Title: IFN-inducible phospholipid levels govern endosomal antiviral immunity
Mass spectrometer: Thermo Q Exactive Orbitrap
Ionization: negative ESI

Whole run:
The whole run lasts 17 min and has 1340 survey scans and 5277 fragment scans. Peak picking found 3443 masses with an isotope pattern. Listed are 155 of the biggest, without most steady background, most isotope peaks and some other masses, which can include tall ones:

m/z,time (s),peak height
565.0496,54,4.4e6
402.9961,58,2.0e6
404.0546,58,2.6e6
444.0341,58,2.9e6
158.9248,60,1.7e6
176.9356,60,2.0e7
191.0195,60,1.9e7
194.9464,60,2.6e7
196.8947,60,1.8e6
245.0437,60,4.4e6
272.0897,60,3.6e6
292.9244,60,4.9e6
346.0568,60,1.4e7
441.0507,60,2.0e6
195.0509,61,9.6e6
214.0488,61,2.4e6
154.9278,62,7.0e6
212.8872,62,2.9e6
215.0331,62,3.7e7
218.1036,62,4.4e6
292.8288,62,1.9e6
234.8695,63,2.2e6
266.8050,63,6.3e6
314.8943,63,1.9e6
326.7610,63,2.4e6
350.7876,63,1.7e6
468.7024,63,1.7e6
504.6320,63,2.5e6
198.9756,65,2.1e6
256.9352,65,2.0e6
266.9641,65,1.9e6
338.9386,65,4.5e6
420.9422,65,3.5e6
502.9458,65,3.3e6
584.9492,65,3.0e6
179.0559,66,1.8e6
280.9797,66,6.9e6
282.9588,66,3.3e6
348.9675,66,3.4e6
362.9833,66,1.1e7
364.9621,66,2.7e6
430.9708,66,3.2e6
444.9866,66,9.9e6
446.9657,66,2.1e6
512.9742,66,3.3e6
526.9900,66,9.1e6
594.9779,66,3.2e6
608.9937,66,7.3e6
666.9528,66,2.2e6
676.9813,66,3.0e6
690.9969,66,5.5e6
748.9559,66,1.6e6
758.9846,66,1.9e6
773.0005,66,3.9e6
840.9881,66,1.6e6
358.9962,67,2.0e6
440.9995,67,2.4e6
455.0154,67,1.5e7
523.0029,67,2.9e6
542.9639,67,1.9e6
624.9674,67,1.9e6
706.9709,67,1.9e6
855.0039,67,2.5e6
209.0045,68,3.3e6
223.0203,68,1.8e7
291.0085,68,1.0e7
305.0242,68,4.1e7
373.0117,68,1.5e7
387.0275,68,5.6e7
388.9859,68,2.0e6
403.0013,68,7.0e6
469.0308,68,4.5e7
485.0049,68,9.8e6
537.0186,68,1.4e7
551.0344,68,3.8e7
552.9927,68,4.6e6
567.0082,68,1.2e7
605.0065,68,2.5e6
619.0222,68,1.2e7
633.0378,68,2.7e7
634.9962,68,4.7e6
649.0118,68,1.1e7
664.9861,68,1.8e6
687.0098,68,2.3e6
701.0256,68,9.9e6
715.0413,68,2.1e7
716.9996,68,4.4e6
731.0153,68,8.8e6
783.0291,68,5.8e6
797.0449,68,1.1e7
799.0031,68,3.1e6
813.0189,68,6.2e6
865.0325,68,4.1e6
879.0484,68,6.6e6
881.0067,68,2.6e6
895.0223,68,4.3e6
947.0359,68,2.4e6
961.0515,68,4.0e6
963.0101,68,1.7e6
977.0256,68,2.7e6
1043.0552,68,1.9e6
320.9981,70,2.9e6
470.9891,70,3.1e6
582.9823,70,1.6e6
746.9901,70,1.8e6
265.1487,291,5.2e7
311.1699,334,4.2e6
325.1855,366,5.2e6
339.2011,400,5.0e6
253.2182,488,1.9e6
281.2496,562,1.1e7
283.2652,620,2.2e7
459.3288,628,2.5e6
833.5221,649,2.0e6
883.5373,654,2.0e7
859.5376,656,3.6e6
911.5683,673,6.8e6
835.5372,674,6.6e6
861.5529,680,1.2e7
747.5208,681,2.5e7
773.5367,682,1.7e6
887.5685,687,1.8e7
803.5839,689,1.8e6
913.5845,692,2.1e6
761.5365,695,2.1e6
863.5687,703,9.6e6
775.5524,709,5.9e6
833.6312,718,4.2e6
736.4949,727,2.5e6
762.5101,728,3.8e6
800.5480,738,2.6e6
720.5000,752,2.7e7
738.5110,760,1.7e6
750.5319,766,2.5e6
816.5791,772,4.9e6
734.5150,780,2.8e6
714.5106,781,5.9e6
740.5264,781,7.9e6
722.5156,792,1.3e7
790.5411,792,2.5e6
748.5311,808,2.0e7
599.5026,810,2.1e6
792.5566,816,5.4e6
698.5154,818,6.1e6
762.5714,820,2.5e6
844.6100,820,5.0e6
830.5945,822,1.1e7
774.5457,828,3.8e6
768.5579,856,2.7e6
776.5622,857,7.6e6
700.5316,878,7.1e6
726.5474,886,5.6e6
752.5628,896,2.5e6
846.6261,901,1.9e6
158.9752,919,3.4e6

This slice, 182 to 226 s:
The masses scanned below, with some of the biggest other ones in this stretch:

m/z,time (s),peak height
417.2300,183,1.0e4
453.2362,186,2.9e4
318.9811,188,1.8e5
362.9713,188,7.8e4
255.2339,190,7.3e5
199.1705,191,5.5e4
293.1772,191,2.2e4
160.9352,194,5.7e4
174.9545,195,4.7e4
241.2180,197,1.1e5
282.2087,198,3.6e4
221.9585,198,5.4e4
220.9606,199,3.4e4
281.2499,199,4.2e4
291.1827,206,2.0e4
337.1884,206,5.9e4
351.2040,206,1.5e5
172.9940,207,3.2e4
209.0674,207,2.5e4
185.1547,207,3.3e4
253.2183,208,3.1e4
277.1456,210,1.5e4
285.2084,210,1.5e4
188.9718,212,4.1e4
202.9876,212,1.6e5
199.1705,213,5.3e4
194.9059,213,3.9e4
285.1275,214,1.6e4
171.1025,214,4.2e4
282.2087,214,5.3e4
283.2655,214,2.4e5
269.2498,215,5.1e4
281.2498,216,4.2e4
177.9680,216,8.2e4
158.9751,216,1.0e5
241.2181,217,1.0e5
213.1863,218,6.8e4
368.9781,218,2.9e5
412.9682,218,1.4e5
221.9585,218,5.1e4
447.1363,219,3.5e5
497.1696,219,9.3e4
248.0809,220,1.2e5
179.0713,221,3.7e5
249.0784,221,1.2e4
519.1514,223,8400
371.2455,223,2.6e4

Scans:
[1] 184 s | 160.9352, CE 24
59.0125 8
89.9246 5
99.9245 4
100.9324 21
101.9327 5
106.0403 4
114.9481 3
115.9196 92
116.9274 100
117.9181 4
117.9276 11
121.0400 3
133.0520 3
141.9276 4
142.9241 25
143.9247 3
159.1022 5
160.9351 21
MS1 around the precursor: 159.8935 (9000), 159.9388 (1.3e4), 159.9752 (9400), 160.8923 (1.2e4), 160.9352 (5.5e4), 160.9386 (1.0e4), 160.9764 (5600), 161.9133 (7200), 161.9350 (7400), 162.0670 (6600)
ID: Likely inorganic or metal-containing ion. Confidence 0.80.

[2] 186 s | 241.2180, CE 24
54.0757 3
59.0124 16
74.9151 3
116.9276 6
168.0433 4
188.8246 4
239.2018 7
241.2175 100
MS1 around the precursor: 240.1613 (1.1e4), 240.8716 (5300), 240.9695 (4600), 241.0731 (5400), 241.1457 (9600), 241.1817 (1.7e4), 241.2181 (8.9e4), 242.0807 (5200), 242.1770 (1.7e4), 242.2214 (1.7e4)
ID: Ion C15H29O2-, likely [M-H]- of C15H30O2; structure open.

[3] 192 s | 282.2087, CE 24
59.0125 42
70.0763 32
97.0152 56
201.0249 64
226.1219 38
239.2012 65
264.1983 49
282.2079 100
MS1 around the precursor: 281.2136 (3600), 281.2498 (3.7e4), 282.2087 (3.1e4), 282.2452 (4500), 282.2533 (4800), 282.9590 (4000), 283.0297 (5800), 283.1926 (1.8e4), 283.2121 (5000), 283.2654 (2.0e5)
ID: Ion formula C16H28NO3-; adduct and structure open.

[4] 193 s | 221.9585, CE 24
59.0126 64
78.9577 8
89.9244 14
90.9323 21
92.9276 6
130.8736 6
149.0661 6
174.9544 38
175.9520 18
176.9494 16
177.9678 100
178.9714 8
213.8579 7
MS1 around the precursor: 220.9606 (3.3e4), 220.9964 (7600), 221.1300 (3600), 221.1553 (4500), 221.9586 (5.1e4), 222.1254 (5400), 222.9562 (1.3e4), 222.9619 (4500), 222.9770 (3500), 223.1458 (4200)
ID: Likely inorganic or metal-containing ion. Confidence 0.80.

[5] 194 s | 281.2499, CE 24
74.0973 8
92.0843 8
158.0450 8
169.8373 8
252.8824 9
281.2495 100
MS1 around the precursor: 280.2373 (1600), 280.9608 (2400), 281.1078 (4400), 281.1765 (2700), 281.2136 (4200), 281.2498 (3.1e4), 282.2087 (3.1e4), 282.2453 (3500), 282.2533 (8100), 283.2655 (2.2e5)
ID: Tentative composition C18H33O2-.

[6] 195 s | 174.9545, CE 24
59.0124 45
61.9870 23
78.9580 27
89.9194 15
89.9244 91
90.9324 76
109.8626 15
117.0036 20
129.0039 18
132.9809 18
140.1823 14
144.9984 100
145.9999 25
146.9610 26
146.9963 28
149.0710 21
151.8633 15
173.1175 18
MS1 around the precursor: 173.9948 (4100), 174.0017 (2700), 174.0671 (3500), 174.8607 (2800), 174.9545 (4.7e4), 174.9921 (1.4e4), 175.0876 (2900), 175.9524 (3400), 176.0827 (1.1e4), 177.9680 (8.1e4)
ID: Likely inorganic or metal-containing ion. Confidence 0.80.

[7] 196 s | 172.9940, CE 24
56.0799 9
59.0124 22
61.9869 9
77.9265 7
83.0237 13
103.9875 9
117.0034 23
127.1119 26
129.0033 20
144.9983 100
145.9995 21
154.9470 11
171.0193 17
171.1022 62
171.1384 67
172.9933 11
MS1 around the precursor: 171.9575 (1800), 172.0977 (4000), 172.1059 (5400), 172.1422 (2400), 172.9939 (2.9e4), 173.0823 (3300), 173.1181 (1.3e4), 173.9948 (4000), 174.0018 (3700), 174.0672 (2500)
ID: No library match. Formula: undetermined. Losses from the precursor: CO to 144.9983, CO2 to 129.0033.

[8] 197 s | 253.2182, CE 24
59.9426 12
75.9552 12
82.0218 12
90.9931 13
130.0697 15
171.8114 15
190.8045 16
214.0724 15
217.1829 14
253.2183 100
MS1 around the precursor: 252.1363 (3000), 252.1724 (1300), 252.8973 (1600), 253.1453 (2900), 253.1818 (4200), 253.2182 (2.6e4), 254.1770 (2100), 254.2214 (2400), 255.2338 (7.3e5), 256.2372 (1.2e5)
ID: Tentative composition C16H29O2-. Some main peaks are unassigned, so the spectrum may be mixed.

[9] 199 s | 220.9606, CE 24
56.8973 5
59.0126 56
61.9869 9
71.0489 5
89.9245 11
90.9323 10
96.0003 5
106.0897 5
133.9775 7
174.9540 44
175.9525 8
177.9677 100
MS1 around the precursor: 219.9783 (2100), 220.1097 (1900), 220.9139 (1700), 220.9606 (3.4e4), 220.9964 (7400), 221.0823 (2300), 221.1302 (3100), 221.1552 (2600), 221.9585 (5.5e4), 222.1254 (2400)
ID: Likely inorganic or metal-containing ion. Confidence 0.80.

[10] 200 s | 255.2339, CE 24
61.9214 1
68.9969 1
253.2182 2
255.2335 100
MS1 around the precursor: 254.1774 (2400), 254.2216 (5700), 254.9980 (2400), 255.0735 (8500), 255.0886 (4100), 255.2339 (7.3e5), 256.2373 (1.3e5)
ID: Ion C16H31O2-, likely [M-H]- of C16H32O2; structure open.

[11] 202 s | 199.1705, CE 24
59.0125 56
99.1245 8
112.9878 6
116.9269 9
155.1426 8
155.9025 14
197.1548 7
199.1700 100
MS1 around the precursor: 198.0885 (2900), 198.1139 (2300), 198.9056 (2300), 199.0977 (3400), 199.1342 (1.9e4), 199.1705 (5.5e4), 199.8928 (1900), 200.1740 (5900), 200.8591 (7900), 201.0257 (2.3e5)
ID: Ion formula C12H23O2-; adduct and structure open. This scan alone may not settle the call.

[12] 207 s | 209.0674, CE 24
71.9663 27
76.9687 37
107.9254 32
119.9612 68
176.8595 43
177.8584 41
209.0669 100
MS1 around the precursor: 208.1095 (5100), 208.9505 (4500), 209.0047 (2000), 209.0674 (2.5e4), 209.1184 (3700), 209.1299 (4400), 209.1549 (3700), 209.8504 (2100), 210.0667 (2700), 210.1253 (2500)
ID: Likely inorganic or metal-containing ion. Confidence 0.80. The spectrum may be mixed.

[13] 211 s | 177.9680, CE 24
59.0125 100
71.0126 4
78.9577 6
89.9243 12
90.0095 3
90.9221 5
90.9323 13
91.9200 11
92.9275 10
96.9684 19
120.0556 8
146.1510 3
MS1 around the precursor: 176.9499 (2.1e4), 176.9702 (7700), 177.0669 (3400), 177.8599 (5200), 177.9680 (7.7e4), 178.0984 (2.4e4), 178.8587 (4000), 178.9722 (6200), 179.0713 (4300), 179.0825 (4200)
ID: Likely inorganic or metal-containing ion. Confidence 0.80.

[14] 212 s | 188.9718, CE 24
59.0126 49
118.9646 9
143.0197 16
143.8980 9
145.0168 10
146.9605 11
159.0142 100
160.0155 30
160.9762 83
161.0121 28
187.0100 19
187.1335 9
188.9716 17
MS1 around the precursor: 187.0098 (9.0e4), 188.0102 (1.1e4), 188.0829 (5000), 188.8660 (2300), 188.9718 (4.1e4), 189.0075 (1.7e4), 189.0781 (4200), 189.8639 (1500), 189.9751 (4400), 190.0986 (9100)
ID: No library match. Formula: undetermined. Losses from the precursor: CO to 160.9762, C2H2O to 146.9605.

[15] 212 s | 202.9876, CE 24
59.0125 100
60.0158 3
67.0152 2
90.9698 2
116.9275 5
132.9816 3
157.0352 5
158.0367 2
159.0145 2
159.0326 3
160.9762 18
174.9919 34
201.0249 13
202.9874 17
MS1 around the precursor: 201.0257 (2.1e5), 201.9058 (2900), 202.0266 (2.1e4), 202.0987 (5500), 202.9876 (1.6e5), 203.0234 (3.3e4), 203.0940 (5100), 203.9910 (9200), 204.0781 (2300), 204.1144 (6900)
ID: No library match. Formula: undetermined. Losses from the precursor: CO to 174.9919, C2H2O to 160.9762.

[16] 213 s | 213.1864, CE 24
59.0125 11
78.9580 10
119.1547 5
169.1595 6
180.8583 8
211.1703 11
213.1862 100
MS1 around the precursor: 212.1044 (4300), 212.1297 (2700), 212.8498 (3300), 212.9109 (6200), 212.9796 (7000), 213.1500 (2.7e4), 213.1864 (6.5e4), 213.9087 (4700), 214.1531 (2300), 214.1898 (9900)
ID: Ion formula C13H25O2-; adduct and structure open. This scan alone may not settle the call.

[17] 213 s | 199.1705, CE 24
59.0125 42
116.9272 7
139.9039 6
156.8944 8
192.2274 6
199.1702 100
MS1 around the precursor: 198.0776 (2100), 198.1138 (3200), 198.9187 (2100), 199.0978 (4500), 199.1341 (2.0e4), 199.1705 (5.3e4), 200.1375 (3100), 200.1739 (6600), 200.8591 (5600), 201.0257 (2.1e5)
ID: Tentative composition C12H23O2-. This scan alone may not settle the call.

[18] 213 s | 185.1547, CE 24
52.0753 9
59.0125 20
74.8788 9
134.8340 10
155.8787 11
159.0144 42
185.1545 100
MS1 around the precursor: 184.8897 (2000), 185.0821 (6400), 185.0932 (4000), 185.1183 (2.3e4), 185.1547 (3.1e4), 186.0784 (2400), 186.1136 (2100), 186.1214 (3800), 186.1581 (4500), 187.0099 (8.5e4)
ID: Ion formula C11H21O2-; adduct and structure open. This scan alone may not settle the call. The spectrum may be mixed.

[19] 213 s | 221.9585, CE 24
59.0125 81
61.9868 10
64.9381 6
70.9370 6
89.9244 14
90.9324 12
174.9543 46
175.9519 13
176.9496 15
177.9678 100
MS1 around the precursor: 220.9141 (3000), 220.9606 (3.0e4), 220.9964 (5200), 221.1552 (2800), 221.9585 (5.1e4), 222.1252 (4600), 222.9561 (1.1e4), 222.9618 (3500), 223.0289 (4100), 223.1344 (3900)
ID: Likely inorganic or metal-containing ion. Confidence 0.80.

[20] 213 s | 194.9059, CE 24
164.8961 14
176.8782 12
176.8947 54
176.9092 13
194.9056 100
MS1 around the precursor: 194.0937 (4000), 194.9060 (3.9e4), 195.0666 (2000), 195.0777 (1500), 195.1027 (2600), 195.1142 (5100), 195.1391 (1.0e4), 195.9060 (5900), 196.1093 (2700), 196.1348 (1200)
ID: Likely inorganic or metal-containing ion. Confidence 0.65.

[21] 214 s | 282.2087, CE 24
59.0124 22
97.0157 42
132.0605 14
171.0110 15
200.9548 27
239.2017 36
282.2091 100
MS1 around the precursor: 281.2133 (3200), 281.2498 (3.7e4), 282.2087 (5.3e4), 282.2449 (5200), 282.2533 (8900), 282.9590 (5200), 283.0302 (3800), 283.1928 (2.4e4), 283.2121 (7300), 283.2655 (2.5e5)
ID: Ion formula C16H28NO3-; adduct and structure open. This scan alone may not settle the call.

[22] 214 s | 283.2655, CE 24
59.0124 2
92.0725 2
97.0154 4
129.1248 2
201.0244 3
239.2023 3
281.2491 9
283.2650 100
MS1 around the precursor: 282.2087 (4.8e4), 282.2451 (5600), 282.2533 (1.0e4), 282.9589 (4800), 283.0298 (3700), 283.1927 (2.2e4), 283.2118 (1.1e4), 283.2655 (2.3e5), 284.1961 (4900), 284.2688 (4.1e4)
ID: Ion C18H35O2-, likely [M-H]- of C18H36O2; structure open.

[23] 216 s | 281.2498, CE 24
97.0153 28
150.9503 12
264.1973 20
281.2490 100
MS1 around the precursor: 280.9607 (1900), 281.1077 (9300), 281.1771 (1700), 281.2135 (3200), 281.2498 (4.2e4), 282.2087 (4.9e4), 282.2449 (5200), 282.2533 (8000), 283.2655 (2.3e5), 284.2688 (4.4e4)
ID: Tentative composition C18H33O2-.

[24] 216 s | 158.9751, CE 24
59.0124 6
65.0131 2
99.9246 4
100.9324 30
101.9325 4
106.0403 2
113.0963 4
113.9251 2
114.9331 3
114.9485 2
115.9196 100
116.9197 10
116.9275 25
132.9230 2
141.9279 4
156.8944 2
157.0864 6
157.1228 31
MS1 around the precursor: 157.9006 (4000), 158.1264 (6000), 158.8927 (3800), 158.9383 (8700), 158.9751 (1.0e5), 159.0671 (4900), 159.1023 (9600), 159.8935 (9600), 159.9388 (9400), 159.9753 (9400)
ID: Likely inorganic or metal-containing ion. Confidence 0.80.

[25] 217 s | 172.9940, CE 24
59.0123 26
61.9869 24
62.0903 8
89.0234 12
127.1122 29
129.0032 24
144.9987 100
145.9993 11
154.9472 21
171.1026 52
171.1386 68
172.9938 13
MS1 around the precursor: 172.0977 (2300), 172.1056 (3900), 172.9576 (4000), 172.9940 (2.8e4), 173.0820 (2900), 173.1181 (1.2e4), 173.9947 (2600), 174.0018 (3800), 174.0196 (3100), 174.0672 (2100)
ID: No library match. Formula: undetermined. Losses from the precursor: CO to 144.9987, CO2 to 129.0032.

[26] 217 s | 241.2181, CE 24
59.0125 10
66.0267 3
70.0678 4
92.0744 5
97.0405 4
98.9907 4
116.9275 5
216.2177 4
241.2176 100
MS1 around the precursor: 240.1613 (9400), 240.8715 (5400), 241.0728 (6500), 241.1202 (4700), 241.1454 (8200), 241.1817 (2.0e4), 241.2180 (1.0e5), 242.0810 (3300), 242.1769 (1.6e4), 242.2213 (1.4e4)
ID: Tentative composition C15H29O2-. This scan alone may not settle the call.

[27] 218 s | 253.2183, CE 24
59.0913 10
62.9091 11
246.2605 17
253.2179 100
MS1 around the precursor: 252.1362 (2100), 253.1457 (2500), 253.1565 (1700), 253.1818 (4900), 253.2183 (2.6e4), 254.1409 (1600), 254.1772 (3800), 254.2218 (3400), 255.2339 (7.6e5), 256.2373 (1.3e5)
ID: Tentative composition C16H29O2-.

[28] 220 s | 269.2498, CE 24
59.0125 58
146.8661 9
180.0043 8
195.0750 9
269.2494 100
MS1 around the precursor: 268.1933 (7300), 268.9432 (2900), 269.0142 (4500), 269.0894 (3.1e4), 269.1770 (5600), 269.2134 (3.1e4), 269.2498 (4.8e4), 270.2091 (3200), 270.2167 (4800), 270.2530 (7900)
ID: Tentative composition C17H33O2-. The spectrum may be mixed.

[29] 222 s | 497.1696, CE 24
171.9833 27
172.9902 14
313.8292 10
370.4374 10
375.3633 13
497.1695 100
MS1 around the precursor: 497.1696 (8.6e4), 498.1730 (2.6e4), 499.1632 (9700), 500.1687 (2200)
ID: Tentative composition C24H33O7S2-.

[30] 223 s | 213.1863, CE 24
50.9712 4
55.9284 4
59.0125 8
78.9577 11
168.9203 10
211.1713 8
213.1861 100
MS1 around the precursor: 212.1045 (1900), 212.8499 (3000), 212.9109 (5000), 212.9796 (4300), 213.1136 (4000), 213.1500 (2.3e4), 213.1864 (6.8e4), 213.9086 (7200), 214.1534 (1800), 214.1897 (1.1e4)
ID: Ion formula C13H25O2-; adduct and structure open. This scan alone may not settle the call.

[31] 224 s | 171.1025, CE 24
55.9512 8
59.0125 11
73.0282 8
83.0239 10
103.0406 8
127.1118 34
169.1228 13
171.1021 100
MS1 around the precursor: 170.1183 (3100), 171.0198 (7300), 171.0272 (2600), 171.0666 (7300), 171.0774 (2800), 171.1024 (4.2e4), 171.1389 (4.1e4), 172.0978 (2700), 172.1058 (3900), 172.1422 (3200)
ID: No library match. Formula: undetermined. Losses from the precursor: CO2 to 127.1118. The spectrum may be mixed.

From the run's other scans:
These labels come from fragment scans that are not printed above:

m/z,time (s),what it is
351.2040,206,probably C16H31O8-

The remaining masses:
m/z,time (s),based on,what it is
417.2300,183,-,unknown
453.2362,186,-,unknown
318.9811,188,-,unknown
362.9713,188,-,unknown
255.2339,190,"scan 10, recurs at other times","probably C16H32O2 [M-H]- (perhaps background, or a peak's tail)"
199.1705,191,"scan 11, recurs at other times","probably C12H23O2- (perhaps background, or a peak's tail)"
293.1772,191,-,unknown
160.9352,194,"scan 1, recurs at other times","probably an inorganic or metal-containing ion (perhaps background, or a peak's tail)"
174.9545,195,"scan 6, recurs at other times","probably an inorganic or metal-containing ion (perhaps background, or a peak's tail)"
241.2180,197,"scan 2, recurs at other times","probably C15H30O2 [M-H]- (perhaps background, or a peak's tail)"
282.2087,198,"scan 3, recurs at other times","probably C16H28NO3- (perhaps background, or a peak's tail)"
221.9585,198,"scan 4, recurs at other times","probably an inorganic or metal-containing ion (perhaps background, or a peak's tail)"
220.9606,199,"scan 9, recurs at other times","probably an inorganic or metal-containing ion (perhaps background, or a peak's tail)"
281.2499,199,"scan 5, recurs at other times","tentatively C18H33O2- (perhaps background, or a peak's tail)"
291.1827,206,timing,probably [M-H]- of the molecule that gives 351.2040 (C14H28O6)
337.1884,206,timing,probably [M+HCOO]- of the molecule that gives 351.2040 (C14H28O6)
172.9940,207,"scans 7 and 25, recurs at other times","unknown (perhaps background, or a peak's tail)"
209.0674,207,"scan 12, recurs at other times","probably an inorganic or metal-containing ion (perhaps background, or a peak's tail)"
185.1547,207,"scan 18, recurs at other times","probably C11H21O2- (the spectrum may be mixed) (perhaps background, or a peak's tail)"
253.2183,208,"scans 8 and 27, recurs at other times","tentatively C16H29O2- (the spectrum may be mixed) (perhaps background, or a peak's tail)"
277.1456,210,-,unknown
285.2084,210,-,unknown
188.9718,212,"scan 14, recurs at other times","unknown (perhaps background, or a peak's tail)"
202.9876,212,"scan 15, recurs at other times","unknown (perhaps background, or a peak's tail)"
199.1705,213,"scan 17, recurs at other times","tentatively C12H23O2- (perhaps background, or a peak's tail)"
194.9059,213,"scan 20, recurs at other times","probably an inorganic or metal-containing ion (perhaps background, or a peak's tail)"
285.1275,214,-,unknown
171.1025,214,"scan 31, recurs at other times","unknown (perhaps background, or a peak's tail)"
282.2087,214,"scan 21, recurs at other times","probably C16H28NO3- (perhaps background, or a peak's tail)"
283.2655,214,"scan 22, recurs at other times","probably C18H36O2 [M-H]- (perhaps background, or a peak's tail)"
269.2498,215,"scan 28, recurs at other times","tentatively C17H33O2- (the spectrum may be mixed) (perhaps background, or a peak's tail)"
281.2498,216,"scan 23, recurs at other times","tentatively C18H33O2- (perhaps background, or a peak's tail)"
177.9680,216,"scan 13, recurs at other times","probably an inorganic or metal-containing ion (perhaps background, or a peak's tail)"
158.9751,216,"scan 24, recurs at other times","probably an inorganic or metal-containing ion (perhaps background, or a peak's tail)"
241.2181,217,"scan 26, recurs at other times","tentatively C15H29O2- (perhaps background, or a peak's tail)"
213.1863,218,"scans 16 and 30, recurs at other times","probably C13H25O2- (perhaps background, or a peak's tail)"
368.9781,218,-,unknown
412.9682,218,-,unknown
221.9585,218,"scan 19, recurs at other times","probably an inorganic or metal-containing ion (perhaps background, or a peak's tail)"
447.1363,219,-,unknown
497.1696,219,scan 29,tentatively C24H33O7S2-
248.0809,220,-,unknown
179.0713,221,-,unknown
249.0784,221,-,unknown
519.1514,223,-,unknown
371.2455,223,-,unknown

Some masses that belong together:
- At 206 s, 3 masses probably come from one molecule, C14H28O6: 351.2040 [M+CH3COO]-, 291.1827 [M-H]- and 337.1884 [M+HCOO]-.